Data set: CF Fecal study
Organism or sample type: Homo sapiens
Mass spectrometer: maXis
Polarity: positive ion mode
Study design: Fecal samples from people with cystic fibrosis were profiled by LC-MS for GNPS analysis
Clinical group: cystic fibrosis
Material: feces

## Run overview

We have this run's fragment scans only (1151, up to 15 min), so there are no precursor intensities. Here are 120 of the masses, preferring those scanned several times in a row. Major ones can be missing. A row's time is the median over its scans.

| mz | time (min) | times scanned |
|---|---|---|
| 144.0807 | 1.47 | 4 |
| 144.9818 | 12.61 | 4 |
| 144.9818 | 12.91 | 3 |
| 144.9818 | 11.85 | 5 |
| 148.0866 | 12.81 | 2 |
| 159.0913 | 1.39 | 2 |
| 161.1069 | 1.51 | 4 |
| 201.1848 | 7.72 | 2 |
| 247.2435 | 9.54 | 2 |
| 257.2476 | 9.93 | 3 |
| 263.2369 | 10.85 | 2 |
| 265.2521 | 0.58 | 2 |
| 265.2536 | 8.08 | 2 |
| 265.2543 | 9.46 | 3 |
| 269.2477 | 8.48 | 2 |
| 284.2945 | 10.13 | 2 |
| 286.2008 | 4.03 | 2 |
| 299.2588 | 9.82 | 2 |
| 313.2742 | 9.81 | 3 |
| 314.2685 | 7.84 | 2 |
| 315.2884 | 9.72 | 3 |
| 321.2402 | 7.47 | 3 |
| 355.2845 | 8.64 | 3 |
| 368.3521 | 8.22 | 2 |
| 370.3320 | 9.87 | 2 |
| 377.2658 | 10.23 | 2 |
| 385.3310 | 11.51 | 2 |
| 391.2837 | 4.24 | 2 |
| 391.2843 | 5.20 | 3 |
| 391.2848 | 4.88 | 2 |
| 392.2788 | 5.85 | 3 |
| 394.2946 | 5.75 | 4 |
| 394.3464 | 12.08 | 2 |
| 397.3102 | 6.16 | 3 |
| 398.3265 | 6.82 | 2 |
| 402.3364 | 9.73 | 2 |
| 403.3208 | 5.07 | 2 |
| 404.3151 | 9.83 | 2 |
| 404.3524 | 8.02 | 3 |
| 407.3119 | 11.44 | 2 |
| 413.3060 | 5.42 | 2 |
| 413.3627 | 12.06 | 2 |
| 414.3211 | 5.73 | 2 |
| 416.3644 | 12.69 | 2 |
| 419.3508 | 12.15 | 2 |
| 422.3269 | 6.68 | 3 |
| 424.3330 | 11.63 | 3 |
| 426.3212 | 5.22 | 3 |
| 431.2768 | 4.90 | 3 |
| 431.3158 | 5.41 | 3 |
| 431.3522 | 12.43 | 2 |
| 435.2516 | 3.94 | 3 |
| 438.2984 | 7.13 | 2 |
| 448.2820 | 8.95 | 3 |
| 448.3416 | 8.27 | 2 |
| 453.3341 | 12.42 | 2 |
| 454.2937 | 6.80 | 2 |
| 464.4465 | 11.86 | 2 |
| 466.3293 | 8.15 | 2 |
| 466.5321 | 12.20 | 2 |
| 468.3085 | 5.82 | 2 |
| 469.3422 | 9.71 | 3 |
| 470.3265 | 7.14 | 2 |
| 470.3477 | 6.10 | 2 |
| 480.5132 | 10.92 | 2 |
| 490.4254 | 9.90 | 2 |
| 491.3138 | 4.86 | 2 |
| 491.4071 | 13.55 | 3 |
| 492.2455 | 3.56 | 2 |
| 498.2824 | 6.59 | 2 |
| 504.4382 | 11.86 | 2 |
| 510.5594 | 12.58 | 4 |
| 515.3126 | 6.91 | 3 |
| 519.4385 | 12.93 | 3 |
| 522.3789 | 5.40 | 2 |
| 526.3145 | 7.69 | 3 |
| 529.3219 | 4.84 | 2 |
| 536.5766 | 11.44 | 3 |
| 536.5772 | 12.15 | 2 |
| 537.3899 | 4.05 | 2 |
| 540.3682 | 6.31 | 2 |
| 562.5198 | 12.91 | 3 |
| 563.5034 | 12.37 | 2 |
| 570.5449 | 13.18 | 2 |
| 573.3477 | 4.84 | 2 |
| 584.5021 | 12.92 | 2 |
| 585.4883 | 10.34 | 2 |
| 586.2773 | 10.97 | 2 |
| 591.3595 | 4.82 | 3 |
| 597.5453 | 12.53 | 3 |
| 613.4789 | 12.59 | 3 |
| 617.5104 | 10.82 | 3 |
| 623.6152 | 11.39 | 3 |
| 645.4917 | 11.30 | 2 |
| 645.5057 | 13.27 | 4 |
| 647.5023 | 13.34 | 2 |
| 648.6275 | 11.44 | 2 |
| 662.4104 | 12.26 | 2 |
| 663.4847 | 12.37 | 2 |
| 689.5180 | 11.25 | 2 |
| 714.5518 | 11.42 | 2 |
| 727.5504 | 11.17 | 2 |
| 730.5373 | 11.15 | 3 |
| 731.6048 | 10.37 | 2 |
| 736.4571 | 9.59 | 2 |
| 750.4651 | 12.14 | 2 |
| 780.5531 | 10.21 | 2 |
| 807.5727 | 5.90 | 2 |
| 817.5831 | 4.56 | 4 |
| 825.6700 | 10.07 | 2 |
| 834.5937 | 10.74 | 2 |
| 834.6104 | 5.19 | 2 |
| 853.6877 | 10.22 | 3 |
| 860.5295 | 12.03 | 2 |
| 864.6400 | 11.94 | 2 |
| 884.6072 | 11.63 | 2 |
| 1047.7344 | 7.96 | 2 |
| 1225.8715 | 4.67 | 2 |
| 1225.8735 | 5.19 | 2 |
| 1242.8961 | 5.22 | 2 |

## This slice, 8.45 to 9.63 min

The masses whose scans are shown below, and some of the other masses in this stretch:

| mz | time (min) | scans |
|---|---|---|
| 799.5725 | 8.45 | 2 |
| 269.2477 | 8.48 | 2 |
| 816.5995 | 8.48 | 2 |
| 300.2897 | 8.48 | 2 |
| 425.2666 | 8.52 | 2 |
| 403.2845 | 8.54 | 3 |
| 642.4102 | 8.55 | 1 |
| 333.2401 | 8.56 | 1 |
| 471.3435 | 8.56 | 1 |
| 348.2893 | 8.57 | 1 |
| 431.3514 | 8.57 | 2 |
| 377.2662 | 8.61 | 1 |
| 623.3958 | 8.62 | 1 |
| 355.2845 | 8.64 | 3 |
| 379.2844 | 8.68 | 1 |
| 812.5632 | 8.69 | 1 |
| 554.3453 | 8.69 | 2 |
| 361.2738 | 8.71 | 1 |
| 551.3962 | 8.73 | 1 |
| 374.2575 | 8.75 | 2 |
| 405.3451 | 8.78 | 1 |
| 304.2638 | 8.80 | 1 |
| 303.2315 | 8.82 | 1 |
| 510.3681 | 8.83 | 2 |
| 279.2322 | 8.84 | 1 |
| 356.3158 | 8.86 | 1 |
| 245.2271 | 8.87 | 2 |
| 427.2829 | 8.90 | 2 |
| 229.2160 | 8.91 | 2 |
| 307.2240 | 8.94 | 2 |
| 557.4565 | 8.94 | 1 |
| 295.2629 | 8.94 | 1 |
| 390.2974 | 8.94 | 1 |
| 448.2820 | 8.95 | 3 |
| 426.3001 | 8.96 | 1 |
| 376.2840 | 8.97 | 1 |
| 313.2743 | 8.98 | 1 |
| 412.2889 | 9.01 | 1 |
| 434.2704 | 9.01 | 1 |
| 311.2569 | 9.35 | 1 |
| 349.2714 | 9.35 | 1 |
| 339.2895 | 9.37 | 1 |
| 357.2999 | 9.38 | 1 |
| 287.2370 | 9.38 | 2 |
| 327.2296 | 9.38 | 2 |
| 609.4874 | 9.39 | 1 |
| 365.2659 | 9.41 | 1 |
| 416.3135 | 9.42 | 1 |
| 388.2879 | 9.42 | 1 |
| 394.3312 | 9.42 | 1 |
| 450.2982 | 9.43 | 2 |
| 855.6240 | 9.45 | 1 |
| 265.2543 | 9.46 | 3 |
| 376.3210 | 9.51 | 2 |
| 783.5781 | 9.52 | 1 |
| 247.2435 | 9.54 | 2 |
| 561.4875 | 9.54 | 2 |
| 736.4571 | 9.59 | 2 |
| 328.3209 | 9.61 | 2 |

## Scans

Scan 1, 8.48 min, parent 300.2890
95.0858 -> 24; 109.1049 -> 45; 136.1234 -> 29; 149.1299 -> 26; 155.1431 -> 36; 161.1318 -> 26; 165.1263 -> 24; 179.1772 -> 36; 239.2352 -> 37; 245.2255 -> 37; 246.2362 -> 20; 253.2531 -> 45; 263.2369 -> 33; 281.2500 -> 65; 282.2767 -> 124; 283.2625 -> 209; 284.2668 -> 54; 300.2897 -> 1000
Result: Ion formula C18H38NO2+; adduct and structure open.

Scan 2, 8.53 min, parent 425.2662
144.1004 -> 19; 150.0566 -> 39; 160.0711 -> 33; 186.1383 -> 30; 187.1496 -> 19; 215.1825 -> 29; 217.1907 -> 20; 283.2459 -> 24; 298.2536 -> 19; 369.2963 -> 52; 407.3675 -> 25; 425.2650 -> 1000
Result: Best ion formula, uncertain: C25H38NaO4+. This scan alone may not settle the call.

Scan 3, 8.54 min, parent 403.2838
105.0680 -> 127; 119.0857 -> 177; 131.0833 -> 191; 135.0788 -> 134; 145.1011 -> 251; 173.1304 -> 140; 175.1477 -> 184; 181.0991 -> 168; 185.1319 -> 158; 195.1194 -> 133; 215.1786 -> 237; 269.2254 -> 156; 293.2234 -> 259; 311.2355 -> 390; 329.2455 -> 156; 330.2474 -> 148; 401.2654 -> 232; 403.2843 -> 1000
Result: Ion formula C25H39O4+; adduct and structure open.

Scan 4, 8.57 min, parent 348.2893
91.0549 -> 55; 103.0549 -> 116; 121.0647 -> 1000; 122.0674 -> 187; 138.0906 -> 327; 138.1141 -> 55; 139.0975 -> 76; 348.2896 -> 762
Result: Ion formula C22H38NO2+; adduct and structure open. Class: Phenols.

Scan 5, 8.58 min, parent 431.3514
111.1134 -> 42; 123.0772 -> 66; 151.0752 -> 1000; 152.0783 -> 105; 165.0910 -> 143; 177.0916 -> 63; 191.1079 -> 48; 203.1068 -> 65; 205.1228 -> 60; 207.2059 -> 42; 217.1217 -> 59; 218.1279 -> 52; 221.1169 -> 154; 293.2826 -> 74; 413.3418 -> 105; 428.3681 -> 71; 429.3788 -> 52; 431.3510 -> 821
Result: Ion formula C28H47O3+; adduct and structure open. Class: Prenol lipids.

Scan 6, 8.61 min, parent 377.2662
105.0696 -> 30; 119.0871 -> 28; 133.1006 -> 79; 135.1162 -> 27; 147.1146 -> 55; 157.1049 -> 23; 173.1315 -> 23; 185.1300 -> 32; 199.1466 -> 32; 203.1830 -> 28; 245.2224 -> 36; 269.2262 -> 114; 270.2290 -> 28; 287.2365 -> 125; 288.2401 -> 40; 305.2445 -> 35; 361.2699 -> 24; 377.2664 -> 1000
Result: [M+Na]+ of MG 18:2, C21H38O4. This ion alone may not settle the call.

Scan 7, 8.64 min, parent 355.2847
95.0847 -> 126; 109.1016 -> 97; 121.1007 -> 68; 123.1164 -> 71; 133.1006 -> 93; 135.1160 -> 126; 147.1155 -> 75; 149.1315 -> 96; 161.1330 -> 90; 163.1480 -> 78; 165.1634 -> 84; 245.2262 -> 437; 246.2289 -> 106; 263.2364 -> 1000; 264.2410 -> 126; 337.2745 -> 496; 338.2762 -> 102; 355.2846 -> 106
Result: Elutes with scan 6, and the two masses fit one molecule, C21H38O4, as [M+Na]+ there and [M+H]+ here. That would make the ion C21H39O4+.

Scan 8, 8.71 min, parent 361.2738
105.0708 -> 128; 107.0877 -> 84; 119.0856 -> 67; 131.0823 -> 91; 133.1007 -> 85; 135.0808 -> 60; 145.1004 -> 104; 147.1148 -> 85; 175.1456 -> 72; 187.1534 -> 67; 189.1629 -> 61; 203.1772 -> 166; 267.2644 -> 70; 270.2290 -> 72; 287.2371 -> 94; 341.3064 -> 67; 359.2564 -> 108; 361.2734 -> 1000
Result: C23H37O3+; most likely C23H36O3 as [M+H]+. No structure assigned.

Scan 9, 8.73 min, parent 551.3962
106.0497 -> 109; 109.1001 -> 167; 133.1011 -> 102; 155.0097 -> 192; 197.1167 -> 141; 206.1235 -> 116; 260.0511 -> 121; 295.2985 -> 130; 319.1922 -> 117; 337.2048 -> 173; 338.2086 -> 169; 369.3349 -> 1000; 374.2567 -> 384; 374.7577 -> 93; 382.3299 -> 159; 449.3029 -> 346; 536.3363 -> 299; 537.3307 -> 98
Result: Low-mass fragments fit 133.1011 C10H13+, 109.1001 C8H13+, 106.0497 C3H8NO3+. No formula scored well. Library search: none.

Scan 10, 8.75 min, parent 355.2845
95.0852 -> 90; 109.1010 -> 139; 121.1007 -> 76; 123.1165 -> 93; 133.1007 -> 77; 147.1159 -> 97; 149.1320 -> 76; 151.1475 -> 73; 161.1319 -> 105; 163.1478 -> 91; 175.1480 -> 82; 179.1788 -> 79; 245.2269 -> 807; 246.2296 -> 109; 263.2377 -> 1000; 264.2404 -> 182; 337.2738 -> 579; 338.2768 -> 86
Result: Appears at about the same time as scan 6, and the two masses fit one molecule, C21H38O4, as [M+Na]+ there and [M+H]+ here. That would make the ion C21H39O4+.

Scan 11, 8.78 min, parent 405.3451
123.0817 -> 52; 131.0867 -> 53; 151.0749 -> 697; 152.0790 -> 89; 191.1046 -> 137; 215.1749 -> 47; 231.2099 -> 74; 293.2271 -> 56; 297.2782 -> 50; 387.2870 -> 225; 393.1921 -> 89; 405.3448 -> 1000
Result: C23H46N2NaO2+; most likely C23H46N2O2 as [M+Na]+. No structure assigned. This ion alone may not settle the call.

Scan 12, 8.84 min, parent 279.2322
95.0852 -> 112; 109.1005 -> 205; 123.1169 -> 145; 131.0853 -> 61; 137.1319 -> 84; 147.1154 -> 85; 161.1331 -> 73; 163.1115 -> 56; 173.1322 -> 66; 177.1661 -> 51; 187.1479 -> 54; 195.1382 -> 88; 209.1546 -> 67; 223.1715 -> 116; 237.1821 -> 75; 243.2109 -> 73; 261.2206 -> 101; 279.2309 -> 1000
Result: Ion formula C18H31O2+; adduct and structure open.

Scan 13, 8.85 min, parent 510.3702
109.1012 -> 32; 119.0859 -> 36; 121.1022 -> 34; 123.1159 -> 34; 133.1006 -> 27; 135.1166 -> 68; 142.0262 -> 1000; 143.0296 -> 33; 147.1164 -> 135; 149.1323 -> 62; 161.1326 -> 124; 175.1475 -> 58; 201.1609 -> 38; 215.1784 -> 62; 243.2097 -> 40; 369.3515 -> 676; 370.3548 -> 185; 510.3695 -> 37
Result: [M+H]+ of C29H52NO4P; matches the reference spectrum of CC(C)CCCC(C)C1CCC2C3CC=C4CC(OP(=O)(O)OCCN)CCC4(C)C3CCC12C. A positional isomer or stereoisomer could give the same spectrum.

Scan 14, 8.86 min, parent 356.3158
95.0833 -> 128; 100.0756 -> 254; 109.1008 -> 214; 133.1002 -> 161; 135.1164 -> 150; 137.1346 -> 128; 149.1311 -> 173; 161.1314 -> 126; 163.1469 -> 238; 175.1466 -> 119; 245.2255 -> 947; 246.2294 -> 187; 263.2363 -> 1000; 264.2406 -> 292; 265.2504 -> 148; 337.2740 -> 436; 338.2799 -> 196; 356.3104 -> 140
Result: C21H42NO3+; most likely C21H41NO3 as [M+H]+. No structure assigned.

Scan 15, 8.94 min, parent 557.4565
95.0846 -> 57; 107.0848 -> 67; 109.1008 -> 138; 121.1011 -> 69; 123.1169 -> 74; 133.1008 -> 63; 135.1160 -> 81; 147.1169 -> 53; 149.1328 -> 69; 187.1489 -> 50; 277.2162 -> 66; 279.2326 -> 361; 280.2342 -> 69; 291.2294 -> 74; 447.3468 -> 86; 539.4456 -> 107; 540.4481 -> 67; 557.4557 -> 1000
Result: Best ion formula, uncertain: C36H61O4+.

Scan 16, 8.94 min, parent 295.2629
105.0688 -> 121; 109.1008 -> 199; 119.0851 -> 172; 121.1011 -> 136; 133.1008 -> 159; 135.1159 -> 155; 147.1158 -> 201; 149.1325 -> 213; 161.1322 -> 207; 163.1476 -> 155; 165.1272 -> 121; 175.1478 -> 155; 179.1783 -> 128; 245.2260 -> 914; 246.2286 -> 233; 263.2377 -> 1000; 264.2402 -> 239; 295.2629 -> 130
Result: Ion formula C19H35O2+; adduct and structure open. Class: Fatty Acyls.

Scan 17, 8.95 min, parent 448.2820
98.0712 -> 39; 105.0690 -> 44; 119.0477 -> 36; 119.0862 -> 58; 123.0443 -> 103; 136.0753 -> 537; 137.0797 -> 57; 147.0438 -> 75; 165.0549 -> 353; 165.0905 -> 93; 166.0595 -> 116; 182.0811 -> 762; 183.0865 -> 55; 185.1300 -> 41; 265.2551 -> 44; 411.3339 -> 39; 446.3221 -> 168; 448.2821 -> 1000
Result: Probably FA 18:3 amide of phenylalanine, C27H39NO3, as [M+Na]+. This ion alone may not settle the call.

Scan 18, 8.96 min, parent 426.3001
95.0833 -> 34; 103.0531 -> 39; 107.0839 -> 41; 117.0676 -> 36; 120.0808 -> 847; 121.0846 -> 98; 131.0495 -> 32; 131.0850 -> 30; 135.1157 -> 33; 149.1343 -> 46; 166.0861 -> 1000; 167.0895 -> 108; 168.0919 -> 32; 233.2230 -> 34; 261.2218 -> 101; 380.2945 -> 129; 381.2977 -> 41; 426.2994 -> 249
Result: Appears at about the same time as scan 17, and together they fit one molecule, C27H39NO3, as [M+Na]+ there and [M+H]+ here. C27H39NO3, seen as [M+H]+: FA 18:3 amide of phenylalanine. The chain is known only by its carbons and double bonds. (N-acyl amide)

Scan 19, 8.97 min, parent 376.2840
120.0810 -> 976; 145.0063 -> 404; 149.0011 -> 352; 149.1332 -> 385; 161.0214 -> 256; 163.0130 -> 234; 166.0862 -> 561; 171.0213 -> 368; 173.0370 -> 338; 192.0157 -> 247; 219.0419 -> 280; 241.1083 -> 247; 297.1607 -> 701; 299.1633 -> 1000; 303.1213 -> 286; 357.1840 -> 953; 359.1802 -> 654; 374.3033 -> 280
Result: Best ion formula, uncertain: C23H38NO3+.

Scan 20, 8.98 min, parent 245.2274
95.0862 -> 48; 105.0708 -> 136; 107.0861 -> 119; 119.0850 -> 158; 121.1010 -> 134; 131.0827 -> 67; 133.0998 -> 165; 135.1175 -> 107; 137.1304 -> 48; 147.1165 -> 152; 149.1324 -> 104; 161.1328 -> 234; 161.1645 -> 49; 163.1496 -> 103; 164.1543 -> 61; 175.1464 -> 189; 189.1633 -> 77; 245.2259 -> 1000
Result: Ion formula C18H29+; adduct and structure open. May be an in-source fragment.

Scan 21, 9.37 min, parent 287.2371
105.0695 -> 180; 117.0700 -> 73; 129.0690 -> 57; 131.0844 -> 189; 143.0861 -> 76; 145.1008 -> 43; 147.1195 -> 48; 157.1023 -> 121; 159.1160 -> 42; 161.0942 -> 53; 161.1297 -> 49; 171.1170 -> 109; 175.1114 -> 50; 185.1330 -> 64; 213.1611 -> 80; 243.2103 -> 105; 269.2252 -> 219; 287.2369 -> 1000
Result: Ion formula C20H31O+; adduct and structure open.

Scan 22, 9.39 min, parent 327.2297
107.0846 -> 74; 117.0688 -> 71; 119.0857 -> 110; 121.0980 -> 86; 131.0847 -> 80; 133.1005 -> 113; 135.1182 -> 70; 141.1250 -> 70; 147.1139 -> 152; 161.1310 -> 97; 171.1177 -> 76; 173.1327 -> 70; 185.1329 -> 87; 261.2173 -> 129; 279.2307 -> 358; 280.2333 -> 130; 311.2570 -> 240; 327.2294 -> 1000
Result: Ion formula C20H32NaO2+; adduct and structure open.
Structure candidates for C20H32O2 [M+Na]+, most likely first: 0.28 Copalic acid, C=C1CCC2C(C)(C)CCCC2(C)C1CCC(C)=CC(=O)O; 0.72 other

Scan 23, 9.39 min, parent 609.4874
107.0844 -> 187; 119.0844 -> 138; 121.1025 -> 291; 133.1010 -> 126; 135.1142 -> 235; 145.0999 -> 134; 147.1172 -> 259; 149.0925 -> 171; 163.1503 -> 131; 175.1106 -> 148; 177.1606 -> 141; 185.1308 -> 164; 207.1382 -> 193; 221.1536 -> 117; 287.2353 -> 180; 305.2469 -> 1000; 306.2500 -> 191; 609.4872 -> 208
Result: Ion formula C40H65O4+; adduct and structure open.

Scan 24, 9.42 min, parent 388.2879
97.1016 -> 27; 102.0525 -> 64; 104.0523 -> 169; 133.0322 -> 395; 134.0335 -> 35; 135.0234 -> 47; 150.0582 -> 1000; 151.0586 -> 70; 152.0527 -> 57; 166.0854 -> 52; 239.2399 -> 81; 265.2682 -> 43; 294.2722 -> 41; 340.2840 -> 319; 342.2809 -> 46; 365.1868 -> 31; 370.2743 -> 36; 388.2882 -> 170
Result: C21H41NO3S, [M+H]+: Met-C16:0 or an isomer (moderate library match). CCCCCCCCCCCCCCCC(=O)NC(CCSC)C(=O)O Chain isomers are possible.

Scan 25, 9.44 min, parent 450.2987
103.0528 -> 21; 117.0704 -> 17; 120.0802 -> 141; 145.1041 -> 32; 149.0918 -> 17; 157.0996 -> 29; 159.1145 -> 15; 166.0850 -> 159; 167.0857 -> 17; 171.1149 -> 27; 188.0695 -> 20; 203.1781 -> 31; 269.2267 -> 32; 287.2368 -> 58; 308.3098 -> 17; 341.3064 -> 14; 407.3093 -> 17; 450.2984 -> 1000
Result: A weak lead: FA 18:2 amide of phenylalanine, C27H41NO3, [M+Na]+. This ion alone may not settle the call.

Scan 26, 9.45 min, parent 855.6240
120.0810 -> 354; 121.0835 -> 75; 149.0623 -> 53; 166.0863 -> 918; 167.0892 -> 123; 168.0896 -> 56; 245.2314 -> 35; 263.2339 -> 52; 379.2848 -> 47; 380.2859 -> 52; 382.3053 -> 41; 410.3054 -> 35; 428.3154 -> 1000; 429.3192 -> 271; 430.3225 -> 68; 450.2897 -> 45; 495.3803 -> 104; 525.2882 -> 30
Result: Appears at about the same time as scan 25, and together they fit one molecule, C27H41NO3, as [M+Na]+ there and [2M+H]+ here. So this ion is probably C54H83N2O6+.

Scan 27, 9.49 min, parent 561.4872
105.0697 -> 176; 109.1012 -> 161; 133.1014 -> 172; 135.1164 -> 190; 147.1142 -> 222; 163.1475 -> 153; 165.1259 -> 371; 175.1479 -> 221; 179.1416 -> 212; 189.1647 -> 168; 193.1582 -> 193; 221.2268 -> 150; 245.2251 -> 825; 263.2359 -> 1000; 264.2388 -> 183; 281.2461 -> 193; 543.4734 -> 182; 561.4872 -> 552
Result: Ion formula C36H65O4+; adduct and structure open. Class: Fatty Acyls.

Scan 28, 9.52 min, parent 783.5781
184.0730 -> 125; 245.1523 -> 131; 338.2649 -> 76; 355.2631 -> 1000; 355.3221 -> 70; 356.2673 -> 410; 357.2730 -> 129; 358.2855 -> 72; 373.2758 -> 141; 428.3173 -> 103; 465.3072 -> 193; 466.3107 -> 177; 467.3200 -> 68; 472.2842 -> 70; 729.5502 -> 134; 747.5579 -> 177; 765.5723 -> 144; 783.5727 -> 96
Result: Mass differences fit 2 H2O to 747.5579. [M+H]+ of C48H78O8; a weak lead is CC(CCC(=O)O)C1CCC2C3C(O)CC4CC(OC(=O)CCC(C)C5CCC6C7C(O)CC8CC(O)CCC8(C)C7CC(O)C56C)CCC4(C)C3CCC12C or something close to it. This scan alone may not settle the call.
Structure candidates for C48H78O8 [M+H]+, most likely first: 0.31 CC(CCC(=O)O)C1CCC2C3C(O)CC4CC(OC(=O)CCC(C)C5CCC6C7C(O)CC8CC(O)CCC8(C)C7CC(O)C56C)CCC4(C)C3CCC12C; 0.08 CC(CCC(=O)OC1CCC2(C)C(C1)CC(O)C1C2CC(O)C2(C)C(C(C)CCC(=O)O)CCC12)C1CCC2C3CCC4CC(O)CCC4(C)C3CC(O)C12C; 0.05 CC(CCC(=O)OC1CCC2(C)C(C1)CC(O)C1C2CC(O)C2(C)C(C(C)CCC(=O)O)CCC12)C1CCC2C3C(O)CC4CC(O)CCC4(C)C3CCC12C; 0.56 other

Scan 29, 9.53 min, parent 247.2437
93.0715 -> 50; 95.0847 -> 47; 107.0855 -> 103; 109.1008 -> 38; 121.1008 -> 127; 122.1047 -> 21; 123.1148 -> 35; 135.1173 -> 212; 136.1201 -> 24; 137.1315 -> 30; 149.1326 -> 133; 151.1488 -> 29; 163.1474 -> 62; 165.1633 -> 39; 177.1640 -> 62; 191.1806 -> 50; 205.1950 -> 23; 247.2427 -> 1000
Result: Ion formula C18H31+; adduct and structure open.

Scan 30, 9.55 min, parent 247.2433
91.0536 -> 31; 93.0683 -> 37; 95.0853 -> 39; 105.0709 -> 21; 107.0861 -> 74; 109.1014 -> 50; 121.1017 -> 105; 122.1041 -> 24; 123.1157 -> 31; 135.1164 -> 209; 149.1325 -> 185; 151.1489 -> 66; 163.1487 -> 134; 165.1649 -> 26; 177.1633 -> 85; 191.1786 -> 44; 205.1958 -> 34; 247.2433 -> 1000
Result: Mass differences fit C3H6 to 205.1958. Low-mass fragments fit 163.1487 C12H19+, 149.1325 C11H17+, 135.1164 C10H15+, 121.1017 C9H13+, 107.0861 C8H11+. Ranked ion formulas (unconfirmed): C18H31+ 0.51. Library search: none.

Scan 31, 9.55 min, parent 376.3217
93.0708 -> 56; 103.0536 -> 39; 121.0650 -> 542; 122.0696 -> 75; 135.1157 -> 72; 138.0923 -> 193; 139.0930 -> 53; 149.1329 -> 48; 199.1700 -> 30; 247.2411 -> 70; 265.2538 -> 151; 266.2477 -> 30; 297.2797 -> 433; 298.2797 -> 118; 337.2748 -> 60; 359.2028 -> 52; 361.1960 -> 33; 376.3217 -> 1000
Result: Ion formula C24H42NO2+; adduct and structure open. Class: Phenols.

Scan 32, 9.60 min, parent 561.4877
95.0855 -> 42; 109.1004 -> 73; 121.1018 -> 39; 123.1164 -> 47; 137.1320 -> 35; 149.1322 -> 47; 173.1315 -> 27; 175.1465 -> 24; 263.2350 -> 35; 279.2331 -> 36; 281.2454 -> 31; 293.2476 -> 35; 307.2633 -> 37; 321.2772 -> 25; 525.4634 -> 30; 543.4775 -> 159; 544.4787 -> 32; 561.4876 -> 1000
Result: Ion formula C36H65O4+; adduct and structure open. Class: Fatty Acyls.

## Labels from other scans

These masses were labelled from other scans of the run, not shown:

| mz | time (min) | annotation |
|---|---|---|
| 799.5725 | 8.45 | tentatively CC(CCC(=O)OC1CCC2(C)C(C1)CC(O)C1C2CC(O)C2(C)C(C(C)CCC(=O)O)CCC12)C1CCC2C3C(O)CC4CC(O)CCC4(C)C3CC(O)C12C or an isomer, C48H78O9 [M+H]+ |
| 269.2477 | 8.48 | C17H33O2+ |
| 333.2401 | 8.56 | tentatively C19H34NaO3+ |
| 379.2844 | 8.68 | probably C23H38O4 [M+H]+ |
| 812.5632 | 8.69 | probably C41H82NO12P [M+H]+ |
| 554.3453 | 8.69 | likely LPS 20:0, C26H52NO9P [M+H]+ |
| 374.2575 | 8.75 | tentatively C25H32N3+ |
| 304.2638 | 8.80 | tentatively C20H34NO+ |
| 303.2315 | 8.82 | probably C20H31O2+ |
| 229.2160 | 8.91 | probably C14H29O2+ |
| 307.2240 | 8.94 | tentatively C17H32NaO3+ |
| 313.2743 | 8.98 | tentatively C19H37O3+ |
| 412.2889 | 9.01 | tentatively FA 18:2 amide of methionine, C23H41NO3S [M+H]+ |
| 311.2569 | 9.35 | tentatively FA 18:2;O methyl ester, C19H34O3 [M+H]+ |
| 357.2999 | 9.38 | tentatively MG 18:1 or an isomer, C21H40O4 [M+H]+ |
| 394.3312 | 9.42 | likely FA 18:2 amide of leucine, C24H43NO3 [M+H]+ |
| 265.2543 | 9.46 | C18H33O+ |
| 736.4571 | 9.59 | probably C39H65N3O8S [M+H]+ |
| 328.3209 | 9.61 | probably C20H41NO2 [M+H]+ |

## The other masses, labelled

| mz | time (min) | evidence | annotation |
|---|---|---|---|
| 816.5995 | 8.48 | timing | probably [M+NH4]+ of the molecule that gives 799.5725 (C48H78O9) |
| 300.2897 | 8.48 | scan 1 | C18H38NO2+ |
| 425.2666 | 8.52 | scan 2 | tentatively C25H38NaO4+ |
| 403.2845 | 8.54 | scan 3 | probably C25H39O4+ |
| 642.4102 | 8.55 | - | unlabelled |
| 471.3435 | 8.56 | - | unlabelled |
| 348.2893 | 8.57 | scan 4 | C22H38NO2+ |
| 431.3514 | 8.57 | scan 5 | C28H47O3+ |
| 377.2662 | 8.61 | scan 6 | likely MG 18:2, C21H38O4 [M+Na]+ |
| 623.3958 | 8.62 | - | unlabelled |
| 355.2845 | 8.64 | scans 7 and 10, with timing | probably [M+H]+ of the molecule that gives 377.2662 (likely MG 18:2) |
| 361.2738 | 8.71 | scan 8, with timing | probably [M+H-H2O]+ of the molecule that gives 379.2844 (C23H38O4) |
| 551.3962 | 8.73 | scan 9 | unlabelled |
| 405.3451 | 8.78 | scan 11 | probably C23H46N2O2 [M+Na]+ |
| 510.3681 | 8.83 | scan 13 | putatively CC(C)CCCC(C)C1CCC2C3CC=C4CC(OP(=O)(O)OCCN)CCC4(C)C3CCC12C, C29H52NO4P [M+H]+ |
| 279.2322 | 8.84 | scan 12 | C18H31O2+ |
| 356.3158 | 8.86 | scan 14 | probably C21H41NO3 [M+H]+ |
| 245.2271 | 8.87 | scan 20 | C18H29+ |
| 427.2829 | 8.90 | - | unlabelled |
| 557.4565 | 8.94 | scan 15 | tentatively C36H61O4+ |
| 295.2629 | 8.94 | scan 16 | C19H35O2+ |
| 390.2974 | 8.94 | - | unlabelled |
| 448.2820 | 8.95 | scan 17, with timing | probably [M+Na]+ of the molecule that gives 426.3001 (putatively FA 18:3 amide of phenylalanine) |
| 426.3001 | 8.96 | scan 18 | putatively FA 18:3 amide of phenylalanine, C27H39NO3 [M+H]+ |
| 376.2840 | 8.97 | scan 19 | tentatively C23H38NO3+ |
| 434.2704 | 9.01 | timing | probably [M+Na]+ of the molecule that gives 412.2889 (tentatively FA 18:2 amide of methionine) |
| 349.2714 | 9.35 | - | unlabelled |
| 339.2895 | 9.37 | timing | probably [M+H-H2O]+ of the molecule that gives 357.2999 (tentatively MG 18:1 or an isomer) |
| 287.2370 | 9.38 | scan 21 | C20H31O+ |
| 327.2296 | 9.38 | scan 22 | C20H32NaO2+ |
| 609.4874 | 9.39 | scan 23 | C40H65O4+ |
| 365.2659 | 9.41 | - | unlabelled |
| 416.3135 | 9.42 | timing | probably [M+Na]+ of the molecule that gives 394.3312 (likely FA 18:2 amide of leucine) |
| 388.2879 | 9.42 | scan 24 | tentatively Met-C16:0 or an isomer, C21H41NO3S [M+H]+ |
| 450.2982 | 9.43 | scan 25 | tentatively FA 18:2 amide of phenylalanine, C27H41NO3 [M+Na]+ |
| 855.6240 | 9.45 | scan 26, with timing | probably [2M+H]+ of the molecule that gives 450.2982 (tentatively FA 18:2 amide of phenylalanine) |
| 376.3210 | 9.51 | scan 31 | C24H42NO2+ |
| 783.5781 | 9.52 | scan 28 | tentatively CC(CCC(=O)O)C1CCC2C3C(O)CC4CC(OC(=O)CCC(C)C5CCC6C7C(O)CC8CC(O)CCC8(C)C7CC(O)C56C)CCC4(C)C3CCC12C or an isomer, C48H78O8 [M+H]+ |
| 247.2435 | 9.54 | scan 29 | C18H31+ |
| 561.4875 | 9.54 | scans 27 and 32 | C36H65O4+ |

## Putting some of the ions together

- At 8.45 min, 2 masses probably come from one molecule, tentatively CC(CCC(=O)OC1CCC2(C)C(C1)CC(O)C1C2CC(O)C2(C)C(C(C)CCC(=O)O)CCC12)C1CCC2C3C(O)CC4CC(O)CCC4(C)C3CC(O)C12C or an isomer (C48H78O9): 799.5725 [M+H]+ and 816.5995 [M+NH4]+.
- At 8.61 min, 2 masses probably come from one molecule, likely MG 18:2 (C21H38O4): 377.2662 [M+Na]+ and 355.2845 [M+H]+.
- At 8.68 min, 2 masses probably come from one molecule, C23H38O4: 379.2844 [M+H]+ and 361.2738 [M+H-H2O]+.
- At 8.96 min, 2 masses probably come from one molecule, putatively FA 18:3 amide of phenylalanine (C27H39NO3): 426.3001 [M+H]+ and 448.2820 [M+Na]+.
- At 9.01 min, 2 masses probably come from one molecule, tentatively FA 18:2 amide of methionine (C23H41NO3S): 412.2889 [M+H]+ and 434.2704 [M+Na]+.
- At 9.38 min, 2 masses probably come from one molecule, tentatively MG 18:1 or an isomer (C21H40O4): 357.2999 [M+H]+ and 339.2895 [M+H-H2O]+.
- At 9.42 min, 2 masses probably come from one molecule, likely FA 18:2 amide of leucine (C24H43NO3): 394.3312 [M+H]+ and 416.3135 [M+Na]+.
- At 9.43 min, 2 masses probably come from one molecule, tentatively FA 18:2 amide of phenylalanine (C27H41NO3): 450.2982 [M+Na]+ and 855.6240 [2M+H]+.